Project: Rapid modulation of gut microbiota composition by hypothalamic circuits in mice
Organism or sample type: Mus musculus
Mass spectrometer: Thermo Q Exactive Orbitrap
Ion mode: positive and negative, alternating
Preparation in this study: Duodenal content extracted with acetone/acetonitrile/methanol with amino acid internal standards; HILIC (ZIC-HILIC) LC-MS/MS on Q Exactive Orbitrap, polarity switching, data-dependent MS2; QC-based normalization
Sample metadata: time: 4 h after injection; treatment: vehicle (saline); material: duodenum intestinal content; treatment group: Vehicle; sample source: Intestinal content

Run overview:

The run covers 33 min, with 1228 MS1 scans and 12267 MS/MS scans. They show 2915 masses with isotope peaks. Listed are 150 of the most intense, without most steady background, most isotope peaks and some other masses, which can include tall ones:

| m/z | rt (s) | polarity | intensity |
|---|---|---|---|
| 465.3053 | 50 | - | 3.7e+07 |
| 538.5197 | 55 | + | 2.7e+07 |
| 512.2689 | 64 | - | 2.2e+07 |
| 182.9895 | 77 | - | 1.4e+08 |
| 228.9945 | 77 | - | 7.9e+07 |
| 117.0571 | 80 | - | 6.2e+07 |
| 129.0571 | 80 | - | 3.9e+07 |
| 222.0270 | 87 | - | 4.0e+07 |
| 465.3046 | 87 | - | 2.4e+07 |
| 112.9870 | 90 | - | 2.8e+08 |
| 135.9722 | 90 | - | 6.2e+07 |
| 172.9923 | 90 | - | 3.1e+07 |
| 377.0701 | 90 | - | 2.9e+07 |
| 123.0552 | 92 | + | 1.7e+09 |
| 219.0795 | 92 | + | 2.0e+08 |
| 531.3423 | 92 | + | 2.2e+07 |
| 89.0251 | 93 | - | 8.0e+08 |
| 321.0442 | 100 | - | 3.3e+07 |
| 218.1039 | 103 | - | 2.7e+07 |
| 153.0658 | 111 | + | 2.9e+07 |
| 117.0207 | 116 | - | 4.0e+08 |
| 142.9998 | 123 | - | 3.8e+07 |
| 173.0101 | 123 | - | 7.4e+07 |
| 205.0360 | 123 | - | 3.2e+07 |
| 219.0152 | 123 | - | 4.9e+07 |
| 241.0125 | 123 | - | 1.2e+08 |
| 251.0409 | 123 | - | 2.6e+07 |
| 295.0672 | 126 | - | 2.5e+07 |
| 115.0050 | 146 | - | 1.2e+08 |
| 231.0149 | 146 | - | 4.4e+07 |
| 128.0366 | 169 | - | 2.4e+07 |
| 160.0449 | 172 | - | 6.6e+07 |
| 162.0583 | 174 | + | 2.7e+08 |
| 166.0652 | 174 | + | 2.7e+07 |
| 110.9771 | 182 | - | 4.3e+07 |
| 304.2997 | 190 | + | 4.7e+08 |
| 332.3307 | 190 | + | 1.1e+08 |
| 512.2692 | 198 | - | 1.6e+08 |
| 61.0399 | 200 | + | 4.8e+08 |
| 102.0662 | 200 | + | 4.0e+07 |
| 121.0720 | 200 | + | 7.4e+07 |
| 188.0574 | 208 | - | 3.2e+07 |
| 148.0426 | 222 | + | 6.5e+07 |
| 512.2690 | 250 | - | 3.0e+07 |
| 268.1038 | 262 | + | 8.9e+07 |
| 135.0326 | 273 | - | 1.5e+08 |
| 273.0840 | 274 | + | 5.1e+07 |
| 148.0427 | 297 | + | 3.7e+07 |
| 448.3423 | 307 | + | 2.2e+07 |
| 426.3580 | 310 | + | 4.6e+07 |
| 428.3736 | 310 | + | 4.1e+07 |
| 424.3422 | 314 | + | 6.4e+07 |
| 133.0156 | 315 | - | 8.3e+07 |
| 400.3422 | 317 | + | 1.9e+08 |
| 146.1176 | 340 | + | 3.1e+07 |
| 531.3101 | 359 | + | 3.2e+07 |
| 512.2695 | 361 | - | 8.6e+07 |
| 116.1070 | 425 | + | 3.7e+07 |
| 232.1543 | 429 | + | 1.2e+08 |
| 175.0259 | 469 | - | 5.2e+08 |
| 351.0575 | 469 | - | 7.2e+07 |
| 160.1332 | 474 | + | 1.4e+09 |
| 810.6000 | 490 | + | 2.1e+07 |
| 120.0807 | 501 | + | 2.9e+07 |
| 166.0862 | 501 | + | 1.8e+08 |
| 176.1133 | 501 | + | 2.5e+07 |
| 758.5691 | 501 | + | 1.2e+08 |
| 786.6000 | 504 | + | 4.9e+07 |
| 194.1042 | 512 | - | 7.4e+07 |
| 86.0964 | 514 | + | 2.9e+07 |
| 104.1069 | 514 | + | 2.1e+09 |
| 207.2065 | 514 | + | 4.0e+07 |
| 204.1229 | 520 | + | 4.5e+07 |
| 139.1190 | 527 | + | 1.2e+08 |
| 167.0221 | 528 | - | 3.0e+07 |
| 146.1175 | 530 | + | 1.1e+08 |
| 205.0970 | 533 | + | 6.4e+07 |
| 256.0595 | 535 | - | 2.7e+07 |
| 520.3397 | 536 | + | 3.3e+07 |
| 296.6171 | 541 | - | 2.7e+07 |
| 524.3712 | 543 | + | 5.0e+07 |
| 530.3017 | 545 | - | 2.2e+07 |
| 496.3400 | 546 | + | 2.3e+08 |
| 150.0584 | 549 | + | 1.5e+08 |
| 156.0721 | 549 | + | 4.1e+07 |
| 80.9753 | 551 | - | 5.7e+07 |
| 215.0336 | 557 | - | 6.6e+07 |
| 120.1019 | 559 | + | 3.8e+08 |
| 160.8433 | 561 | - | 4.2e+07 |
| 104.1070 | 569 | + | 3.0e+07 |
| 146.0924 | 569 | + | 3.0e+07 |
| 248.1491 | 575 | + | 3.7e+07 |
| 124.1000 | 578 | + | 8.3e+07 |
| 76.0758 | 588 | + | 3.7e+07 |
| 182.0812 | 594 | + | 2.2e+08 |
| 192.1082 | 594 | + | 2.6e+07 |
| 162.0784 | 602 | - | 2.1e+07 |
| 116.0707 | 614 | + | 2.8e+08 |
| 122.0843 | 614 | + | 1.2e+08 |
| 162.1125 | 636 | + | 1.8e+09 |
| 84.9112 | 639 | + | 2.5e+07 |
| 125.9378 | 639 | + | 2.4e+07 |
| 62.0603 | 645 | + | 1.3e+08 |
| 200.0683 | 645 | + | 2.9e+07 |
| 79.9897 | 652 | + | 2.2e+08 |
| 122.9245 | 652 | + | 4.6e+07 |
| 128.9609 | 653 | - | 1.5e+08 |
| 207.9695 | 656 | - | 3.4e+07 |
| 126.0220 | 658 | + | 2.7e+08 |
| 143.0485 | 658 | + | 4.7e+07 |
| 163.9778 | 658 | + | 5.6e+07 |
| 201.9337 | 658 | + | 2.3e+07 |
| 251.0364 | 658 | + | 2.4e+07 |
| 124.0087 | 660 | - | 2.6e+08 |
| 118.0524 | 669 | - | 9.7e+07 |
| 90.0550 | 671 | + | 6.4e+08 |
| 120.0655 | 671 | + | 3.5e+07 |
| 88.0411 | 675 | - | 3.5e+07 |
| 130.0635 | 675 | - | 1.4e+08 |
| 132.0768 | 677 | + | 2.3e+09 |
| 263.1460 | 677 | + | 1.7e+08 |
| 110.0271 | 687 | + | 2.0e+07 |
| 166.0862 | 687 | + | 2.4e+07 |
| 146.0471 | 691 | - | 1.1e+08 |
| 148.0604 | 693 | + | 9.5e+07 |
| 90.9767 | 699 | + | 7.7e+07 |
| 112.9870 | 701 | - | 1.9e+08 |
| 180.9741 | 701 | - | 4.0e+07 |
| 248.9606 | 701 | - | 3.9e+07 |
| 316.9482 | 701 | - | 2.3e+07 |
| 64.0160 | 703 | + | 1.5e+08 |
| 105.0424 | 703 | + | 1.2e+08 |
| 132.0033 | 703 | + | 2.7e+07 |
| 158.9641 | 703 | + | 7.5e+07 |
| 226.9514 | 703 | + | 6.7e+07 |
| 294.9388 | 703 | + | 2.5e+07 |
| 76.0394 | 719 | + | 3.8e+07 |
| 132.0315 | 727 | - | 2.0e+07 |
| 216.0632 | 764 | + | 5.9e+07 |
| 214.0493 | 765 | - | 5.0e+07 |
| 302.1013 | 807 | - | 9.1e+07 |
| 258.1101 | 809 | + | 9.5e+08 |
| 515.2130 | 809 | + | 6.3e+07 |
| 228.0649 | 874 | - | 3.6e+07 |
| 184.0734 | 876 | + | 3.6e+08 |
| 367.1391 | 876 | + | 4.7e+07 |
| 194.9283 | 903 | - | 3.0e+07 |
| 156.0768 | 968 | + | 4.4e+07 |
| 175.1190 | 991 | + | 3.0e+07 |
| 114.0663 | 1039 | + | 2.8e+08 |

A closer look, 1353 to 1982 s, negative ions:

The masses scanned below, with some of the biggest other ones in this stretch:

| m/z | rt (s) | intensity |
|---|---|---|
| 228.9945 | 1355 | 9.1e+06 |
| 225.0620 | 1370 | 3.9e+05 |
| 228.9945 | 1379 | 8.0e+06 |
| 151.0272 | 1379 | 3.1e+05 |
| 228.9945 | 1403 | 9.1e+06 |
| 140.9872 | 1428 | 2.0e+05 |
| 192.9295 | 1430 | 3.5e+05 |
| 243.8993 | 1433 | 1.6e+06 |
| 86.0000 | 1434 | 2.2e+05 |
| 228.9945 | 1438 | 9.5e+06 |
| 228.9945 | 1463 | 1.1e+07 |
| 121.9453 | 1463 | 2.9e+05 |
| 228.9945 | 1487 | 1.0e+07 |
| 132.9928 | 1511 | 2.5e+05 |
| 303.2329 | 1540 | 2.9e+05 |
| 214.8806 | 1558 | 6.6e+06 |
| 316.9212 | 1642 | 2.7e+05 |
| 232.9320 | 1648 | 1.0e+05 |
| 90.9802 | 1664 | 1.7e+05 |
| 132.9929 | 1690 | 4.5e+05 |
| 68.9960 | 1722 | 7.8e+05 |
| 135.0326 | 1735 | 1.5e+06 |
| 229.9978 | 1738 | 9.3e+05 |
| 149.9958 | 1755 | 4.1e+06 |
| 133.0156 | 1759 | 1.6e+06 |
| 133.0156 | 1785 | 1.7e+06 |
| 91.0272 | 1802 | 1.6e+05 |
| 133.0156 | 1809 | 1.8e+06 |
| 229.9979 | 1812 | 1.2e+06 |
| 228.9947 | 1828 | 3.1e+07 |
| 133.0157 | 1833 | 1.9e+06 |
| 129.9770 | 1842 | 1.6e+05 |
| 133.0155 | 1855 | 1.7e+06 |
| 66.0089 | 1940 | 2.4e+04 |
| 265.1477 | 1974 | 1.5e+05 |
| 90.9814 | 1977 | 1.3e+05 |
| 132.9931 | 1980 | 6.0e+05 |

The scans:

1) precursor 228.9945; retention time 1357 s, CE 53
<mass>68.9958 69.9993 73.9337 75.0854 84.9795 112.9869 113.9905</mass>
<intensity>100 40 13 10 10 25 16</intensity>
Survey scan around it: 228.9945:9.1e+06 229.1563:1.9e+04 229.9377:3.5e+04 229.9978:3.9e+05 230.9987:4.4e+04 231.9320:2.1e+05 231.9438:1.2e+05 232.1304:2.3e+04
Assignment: Best ion formula, uncertain: C4H3F6O4-. This scan alone may not settle the call.

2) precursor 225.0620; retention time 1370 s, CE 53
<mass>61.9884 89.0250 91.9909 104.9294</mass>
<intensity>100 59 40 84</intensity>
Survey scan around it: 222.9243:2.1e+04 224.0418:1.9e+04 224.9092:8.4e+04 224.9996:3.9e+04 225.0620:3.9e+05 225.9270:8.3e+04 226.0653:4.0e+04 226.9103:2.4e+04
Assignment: Best ion formula, uncertain: C7H13O8-. Another ion of the same compound would help confirm this. Much of the strong signal is not assigned to this ion.

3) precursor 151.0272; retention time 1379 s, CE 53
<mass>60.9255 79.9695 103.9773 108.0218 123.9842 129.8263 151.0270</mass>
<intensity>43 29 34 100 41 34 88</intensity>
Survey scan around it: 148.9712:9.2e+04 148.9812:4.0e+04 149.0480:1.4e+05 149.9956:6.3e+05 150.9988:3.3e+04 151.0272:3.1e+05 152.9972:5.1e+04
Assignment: Reads as inorganic or metal-containing ion. Estimated probability 0.65.

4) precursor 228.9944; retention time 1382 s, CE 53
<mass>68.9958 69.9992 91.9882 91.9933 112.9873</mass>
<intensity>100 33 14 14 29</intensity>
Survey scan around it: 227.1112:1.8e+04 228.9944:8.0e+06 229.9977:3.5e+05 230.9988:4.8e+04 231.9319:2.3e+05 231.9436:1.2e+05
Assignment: Best ion formula, uncertain: C4H3F6O4-. This scan alone may not settle the call. Estimated probability 0.83.
Assigned peaks: 68.9958 CF3-

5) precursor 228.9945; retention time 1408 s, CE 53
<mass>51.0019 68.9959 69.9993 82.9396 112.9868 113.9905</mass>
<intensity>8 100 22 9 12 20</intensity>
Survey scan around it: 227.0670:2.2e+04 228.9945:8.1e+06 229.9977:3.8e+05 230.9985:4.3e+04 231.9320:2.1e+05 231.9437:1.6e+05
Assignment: Best ion formula, uncertain: C4H3F6O4-. This scan alone may not settle the call. Estimated probability 0.82.
Assigned peaks: 68.9959 CF3-

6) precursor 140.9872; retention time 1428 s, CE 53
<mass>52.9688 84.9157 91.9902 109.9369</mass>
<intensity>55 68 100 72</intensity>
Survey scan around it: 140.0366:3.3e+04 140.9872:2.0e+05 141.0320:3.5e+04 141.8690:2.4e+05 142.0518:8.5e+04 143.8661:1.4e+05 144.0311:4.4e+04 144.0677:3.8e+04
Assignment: Reads as inorganic or metal-containing ion. Estimated probability 0.65.

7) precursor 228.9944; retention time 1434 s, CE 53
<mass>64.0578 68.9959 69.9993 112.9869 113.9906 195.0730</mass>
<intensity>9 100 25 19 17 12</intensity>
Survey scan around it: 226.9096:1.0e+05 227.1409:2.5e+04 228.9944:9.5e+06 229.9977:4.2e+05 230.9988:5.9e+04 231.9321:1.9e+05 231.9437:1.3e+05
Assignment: Best ion formula, uncertain: C4H3F6O4-. This scan alone may not settle the call. Estimated probability 0.82.
Assigned peaks: 68.9959 CF3-

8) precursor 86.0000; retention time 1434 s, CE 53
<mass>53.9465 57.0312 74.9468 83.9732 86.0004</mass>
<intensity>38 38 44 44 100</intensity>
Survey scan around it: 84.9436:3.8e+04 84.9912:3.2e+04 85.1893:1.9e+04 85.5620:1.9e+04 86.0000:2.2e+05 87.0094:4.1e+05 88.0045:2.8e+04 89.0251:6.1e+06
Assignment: Reads as inorganic or metal-containing ion. Estimated probability 0.65.

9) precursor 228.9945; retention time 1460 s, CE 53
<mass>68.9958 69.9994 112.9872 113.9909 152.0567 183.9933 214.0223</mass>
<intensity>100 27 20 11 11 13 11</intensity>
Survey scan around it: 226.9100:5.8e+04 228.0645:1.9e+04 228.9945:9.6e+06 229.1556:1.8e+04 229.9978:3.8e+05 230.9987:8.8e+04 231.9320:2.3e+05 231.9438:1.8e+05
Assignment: Best ion formula, uncertain: C4H3F6O4-. This scan alone may not settle the call. Estimated probability 0.82.
Assigned peaks: 68.9958 CF3-

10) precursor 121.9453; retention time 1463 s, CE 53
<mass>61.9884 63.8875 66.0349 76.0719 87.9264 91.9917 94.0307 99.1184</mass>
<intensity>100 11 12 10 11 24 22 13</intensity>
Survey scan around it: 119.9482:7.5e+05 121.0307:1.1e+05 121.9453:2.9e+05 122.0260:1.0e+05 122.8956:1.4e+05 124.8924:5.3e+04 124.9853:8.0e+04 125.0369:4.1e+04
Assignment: Not annotated.

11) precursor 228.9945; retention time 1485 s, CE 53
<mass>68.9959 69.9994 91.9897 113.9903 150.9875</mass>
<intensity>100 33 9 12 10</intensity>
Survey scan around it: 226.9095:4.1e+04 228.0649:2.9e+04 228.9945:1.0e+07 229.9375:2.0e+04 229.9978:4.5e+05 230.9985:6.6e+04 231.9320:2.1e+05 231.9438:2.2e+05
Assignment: Best ion formula, uncertain: C4H3F6O4-. This scan alone may not settle the call. Estimated probability 0.82.
Assigned peaks: 68.9959 CF3-

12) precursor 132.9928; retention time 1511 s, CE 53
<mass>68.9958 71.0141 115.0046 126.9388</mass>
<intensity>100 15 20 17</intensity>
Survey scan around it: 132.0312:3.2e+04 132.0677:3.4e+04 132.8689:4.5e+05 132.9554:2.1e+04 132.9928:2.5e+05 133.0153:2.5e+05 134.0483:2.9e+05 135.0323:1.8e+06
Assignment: Best ion formula, uncertain: C7HO3-. This scan alone may not settle the call. Much of the strong signal is not assigned to this ion. The spectrum may be mixed.

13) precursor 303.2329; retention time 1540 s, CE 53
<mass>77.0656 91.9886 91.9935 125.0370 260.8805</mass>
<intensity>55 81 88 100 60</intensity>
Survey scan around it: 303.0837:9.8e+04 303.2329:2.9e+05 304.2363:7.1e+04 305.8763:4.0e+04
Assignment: Best ion formula, uncertain: C20H31O2-. Much of the strong signal is not assigned to this ion.

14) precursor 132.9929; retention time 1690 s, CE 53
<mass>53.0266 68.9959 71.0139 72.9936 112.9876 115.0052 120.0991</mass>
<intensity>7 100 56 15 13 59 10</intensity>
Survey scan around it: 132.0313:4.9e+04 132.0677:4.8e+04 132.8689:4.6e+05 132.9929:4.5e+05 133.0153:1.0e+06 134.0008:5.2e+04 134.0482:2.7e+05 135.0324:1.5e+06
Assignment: By mass alone: 71.0139 C3H3O2-. The spectrum may be mixed.

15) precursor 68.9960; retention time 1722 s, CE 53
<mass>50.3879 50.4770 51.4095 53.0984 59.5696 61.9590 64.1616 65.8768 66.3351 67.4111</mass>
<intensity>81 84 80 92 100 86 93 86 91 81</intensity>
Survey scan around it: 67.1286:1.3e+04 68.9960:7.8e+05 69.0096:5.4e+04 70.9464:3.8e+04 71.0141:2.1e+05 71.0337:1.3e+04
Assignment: Reads as inorganic or metal-containing ion. Estimated probability 0.65.

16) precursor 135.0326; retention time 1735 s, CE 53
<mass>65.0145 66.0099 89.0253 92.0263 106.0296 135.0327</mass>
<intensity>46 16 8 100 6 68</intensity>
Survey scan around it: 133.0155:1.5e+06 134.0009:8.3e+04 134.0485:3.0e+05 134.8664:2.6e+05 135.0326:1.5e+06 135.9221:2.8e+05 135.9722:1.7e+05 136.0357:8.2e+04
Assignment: Losses from the precursor: HNCO to 92.0263. By mass alone: 106.0296 C6H4NO-.

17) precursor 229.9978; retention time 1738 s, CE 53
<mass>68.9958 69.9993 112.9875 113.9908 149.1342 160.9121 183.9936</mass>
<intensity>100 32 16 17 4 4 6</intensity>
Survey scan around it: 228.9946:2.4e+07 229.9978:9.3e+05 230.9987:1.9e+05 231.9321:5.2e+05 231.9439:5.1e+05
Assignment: Best ion formula, uncertain: C4H3F6O4-. The selected precursor is its M+1 isotope peak. Estimated probability 0.71.

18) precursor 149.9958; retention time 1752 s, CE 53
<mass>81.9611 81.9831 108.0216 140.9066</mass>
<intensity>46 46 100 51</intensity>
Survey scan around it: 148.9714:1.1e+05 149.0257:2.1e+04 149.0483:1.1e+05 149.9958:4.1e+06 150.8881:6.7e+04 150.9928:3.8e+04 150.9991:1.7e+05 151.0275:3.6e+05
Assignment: Reads as inorganic or metal-containing ion. Estimated probability 0.65.

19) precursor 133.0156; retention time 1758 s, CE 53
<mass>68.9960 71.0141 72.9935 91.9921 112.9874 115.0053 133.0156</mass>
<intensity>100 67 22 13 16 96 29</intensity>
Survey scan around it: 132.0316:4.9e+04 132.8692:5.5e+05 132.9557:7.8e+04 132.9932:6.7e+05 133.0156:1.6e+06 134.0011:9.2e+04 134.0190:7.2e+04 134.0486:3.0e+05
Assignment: Best ion formula, uncertain: C5HN4O-. This scan alone may not settle the call. Much of the strong signal is not assigned to this ion.

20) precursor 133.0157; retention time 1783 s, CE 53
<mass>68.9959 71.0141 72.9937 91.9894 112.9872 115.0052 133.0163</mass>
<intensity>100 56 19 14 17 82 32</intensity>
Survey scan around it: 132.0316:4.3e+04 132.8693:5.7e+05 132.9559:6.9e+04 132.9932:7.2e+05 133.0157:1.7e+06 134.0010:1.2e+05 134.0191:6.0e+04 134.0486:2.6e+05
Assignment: Best ion formula, uncertain: C5HN4O-. This scan alone may not settle the call. Much of the strong signal is not assigned to this ion.

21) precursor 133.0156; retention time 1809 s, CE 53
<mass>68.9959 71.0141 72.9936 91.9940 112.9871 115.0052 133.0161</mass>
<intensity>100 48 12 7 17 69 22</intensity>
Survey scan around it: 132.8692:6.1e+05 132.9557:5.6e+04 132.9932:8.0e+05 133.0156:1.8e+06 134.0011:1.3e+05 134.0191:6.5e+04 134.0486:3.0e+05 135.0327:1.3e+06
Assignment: Best ion formula, uncertain: C5HN4O-. This scan alone may not settle the call. Much of the strong signal is not assigned to this ion.

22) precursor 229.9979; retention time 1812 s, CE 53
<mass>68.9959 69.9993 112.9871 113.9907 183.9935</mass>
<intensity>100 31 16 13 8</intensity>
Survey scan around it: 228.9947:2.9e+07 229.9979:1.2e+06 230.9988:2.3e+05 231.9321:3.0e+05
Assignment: Best ion formula, uncertain: C4H3F6O4-. The selected precursor is its M+1 isotope peak. Estimated probability 0.57.

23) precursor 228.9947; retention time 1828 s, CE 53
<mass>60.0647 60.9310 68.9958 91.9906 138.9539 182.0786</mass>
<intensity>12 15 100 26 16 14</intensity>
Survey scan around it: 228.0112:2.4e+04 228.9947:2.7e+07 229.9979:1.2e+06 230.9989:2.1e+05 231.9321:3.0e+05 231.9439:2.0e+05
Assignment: The ion is C4H3F6O4-. Estimated probability 0.96. Class: Organooxygen compounds. This scan alone may not settle the call.
Assigned peaks: 68.9958 CF3-

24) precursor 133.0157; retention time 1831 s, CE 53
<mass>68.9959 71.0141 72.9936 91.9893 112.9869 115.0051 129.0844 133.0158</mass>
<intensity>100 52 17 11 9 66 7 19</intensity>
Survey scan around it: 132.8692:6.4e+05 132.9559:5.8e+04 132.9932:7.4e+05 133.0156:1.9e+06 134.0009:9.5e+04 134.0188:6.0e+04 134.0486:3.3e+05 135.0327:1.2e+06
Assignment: Best ion formula, uncertain: C5HN4O-. This scan alone may not settle the call. Much of the strong signal is not assigned to this ion.

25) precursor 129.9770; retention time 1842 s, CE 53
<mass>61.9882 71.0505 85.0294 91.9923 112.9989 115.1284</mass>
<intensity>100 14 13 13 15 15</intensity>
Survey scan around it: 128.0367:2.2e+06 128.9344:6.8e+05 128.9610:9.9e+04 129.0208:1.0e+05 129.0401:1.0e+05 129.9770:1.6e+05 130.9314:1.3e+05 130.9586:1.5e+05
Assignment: Unassigned.

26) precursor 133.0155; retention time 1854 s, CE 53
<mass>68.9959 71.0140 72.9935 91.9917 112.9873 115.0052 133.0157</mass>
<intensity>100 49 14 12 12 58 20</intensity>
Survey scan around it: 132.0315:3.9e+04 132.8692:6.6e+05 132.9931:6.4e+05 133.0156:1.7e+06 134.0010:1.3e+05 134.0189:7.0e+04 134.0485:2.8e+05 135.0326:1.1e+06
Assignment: Best ion formula, uncertain: C5HN4O-. This scan alone may not settle the call.

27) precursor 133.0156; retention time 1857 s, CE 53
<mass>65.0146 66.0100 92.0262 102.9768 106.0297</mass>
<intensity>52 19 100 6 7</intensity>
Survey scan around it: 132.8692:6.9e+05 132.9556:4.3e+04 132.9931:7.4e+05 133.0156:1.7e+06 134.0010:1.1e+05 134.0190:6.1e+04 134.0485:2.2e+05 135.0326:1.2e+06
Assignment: Best ion formula, uncertain: C5HN4O-. Much of the strong signal is not assigned to this ion.

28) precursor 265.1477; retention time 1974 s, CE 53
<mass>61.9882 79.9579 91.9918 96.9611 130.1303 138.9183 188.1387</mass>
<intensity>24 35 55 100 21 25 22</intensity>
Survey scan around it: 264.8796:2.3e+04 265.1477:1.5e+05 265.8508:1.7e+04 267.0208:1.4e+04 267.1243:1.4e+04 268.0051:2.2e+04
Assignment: Best ion formula, uncertain: C12H25O4S-.

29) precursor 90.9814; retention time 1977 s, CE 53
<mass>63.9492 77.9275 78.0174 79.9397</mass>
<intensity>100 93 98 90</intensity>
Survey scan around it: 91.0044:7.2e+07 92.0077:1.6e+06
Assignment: Reads as inorganic or metal-containing ion. Estimated probability 0.65. The spectrum may be mixed.

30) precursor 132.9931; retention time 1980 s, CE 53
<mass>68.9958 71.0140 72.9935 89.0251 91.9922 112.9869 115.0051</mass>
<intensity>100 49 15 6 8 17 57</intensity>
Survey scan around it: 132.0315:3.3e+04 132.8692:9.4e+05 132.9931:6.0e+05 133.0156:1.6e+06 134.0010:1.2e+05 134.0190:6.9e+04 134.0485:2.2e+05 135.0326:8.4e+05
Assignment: By mass alone: 71.0140 C3H3O2-. The spectrum may be mixed.

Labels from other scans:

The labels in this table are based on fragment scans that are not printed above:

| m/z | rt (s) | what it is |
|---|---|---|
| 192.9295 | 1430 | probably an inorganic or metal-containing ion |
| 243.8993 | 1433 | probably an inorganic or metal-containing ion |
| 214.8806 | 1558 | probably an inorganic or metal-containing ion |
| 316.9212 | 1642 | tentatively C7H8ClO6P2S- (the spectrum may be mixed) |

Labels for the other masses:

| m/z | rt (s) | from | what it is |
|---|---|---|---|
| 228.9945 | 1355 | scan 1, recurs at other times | tentatively C4H3F6O4- (perhaps background, or a peak's tail) |
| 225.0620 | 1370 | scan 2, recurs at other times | tentatively C7H13O8- (the spectrum may be mixed) (perhaps background, or a peak's tail) |
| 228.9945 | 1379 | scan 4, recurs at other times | tentatively C4H3F6O4- (perhaps background, or a peak's tail) |
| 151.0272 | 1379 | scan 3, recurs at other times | probably an inorganic or metal-containing ion (perhaps background, or a peak's tail) |
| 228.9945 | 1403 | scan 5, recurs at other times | tentatively C4H3F6O4- (perhaps background, or a peak's tail) |
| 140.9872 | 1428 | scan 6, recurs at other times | probably an inorganic or metal-containing ion (perhaps background, or a peak's tail) |
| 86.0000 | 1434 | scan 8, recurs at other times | probably an inorganic or metal-containing ion (perhaps background, or a peak's tail) |
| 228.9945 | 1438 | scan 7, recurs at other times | tentatively C4H3F6O4- (perhaps background, or a peak's tail) |
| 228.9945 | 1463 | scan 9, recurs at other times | tentatively C4H3F6O4- (perhaps background, or a peak's tail) |
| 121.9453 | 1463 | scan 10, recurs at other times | unlabelled (perhaps background, or a peak's tail) |
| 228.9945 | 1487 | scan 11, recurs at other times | tentatively C4H3F6O4- (perhaps background, or a peak's tail) |
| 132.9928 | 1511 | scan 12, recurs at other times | tentatively C7HO3- (the spectrum may be mixed) (perhaps background, or a peak's tail) |
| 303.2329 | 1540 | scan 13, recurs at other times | tentatively C20H31O2- (the spectrum may be mixed) (perhaps background, or a peak's tail) |
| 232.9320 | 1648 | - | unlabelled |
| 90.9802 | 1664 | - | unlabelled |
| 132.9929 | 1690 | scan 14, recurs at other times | unlabelled (perhaps background, or a peak's tail) |
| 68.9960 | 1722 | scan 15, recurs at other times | probably an inorganic or metal-containing ion (perhaps background, or a peak's tail) |
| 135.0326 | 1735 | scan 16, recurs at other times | unlabelled (perhaps background, or a peak's tail) |
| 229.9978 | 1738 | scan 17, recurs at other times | perhaps an isotope peak of C4H3F6O4- (perhaps background, or a peak's tail) |
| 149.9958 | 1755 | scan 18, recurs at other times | probably an inorganic or metal-containing ion (perhaps background, or a peak's tail) |
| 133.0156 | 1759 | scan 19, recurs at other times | tentatively C5HN4O- (the spectrum may be mixed) (perhaps background, or a peak's tail) |
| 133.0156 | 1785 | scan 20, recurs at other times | tentatively C5HN4O- (the spectrum may be mixed) (perhaps background, or a peak's tail) |
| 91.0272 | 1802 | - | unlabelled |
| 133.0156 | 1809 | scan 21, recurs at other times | tentatively C5HN4O- (the spectrum may be mixed) (perhaps background, or a peak's tail) |
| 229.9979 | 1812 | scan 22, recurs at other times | perhaps an isotope peak of C4H3F6O4- (perhaps background, or a peak's tail) |
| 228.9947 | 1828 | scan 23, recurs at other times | probably C4H3F6O4- (perhaps background, or a peak's tail) |
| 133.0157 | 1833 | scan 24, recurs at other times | tentatively C5HN4O- (the spectrum may be mixed) (perhaps background, or a peak's tail) |
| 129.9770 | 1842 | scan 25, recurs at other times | unlabelled (perhaps background, or a peak's tail) |
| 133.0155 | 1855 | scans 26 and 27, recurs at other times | tentatively C5HN4O- (perhaps background, or a peak's tail) |
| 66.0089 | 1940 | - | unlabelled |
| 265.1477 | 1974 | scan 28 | tentatively C12H25O4S- |
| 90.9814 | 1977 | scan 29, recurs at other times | probably an inorganic or metal-containing ion (perhaps background, or a peak's tail) |
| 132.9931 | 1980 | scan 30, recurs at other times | unlabelled (perhaps background, or a peak's tail) |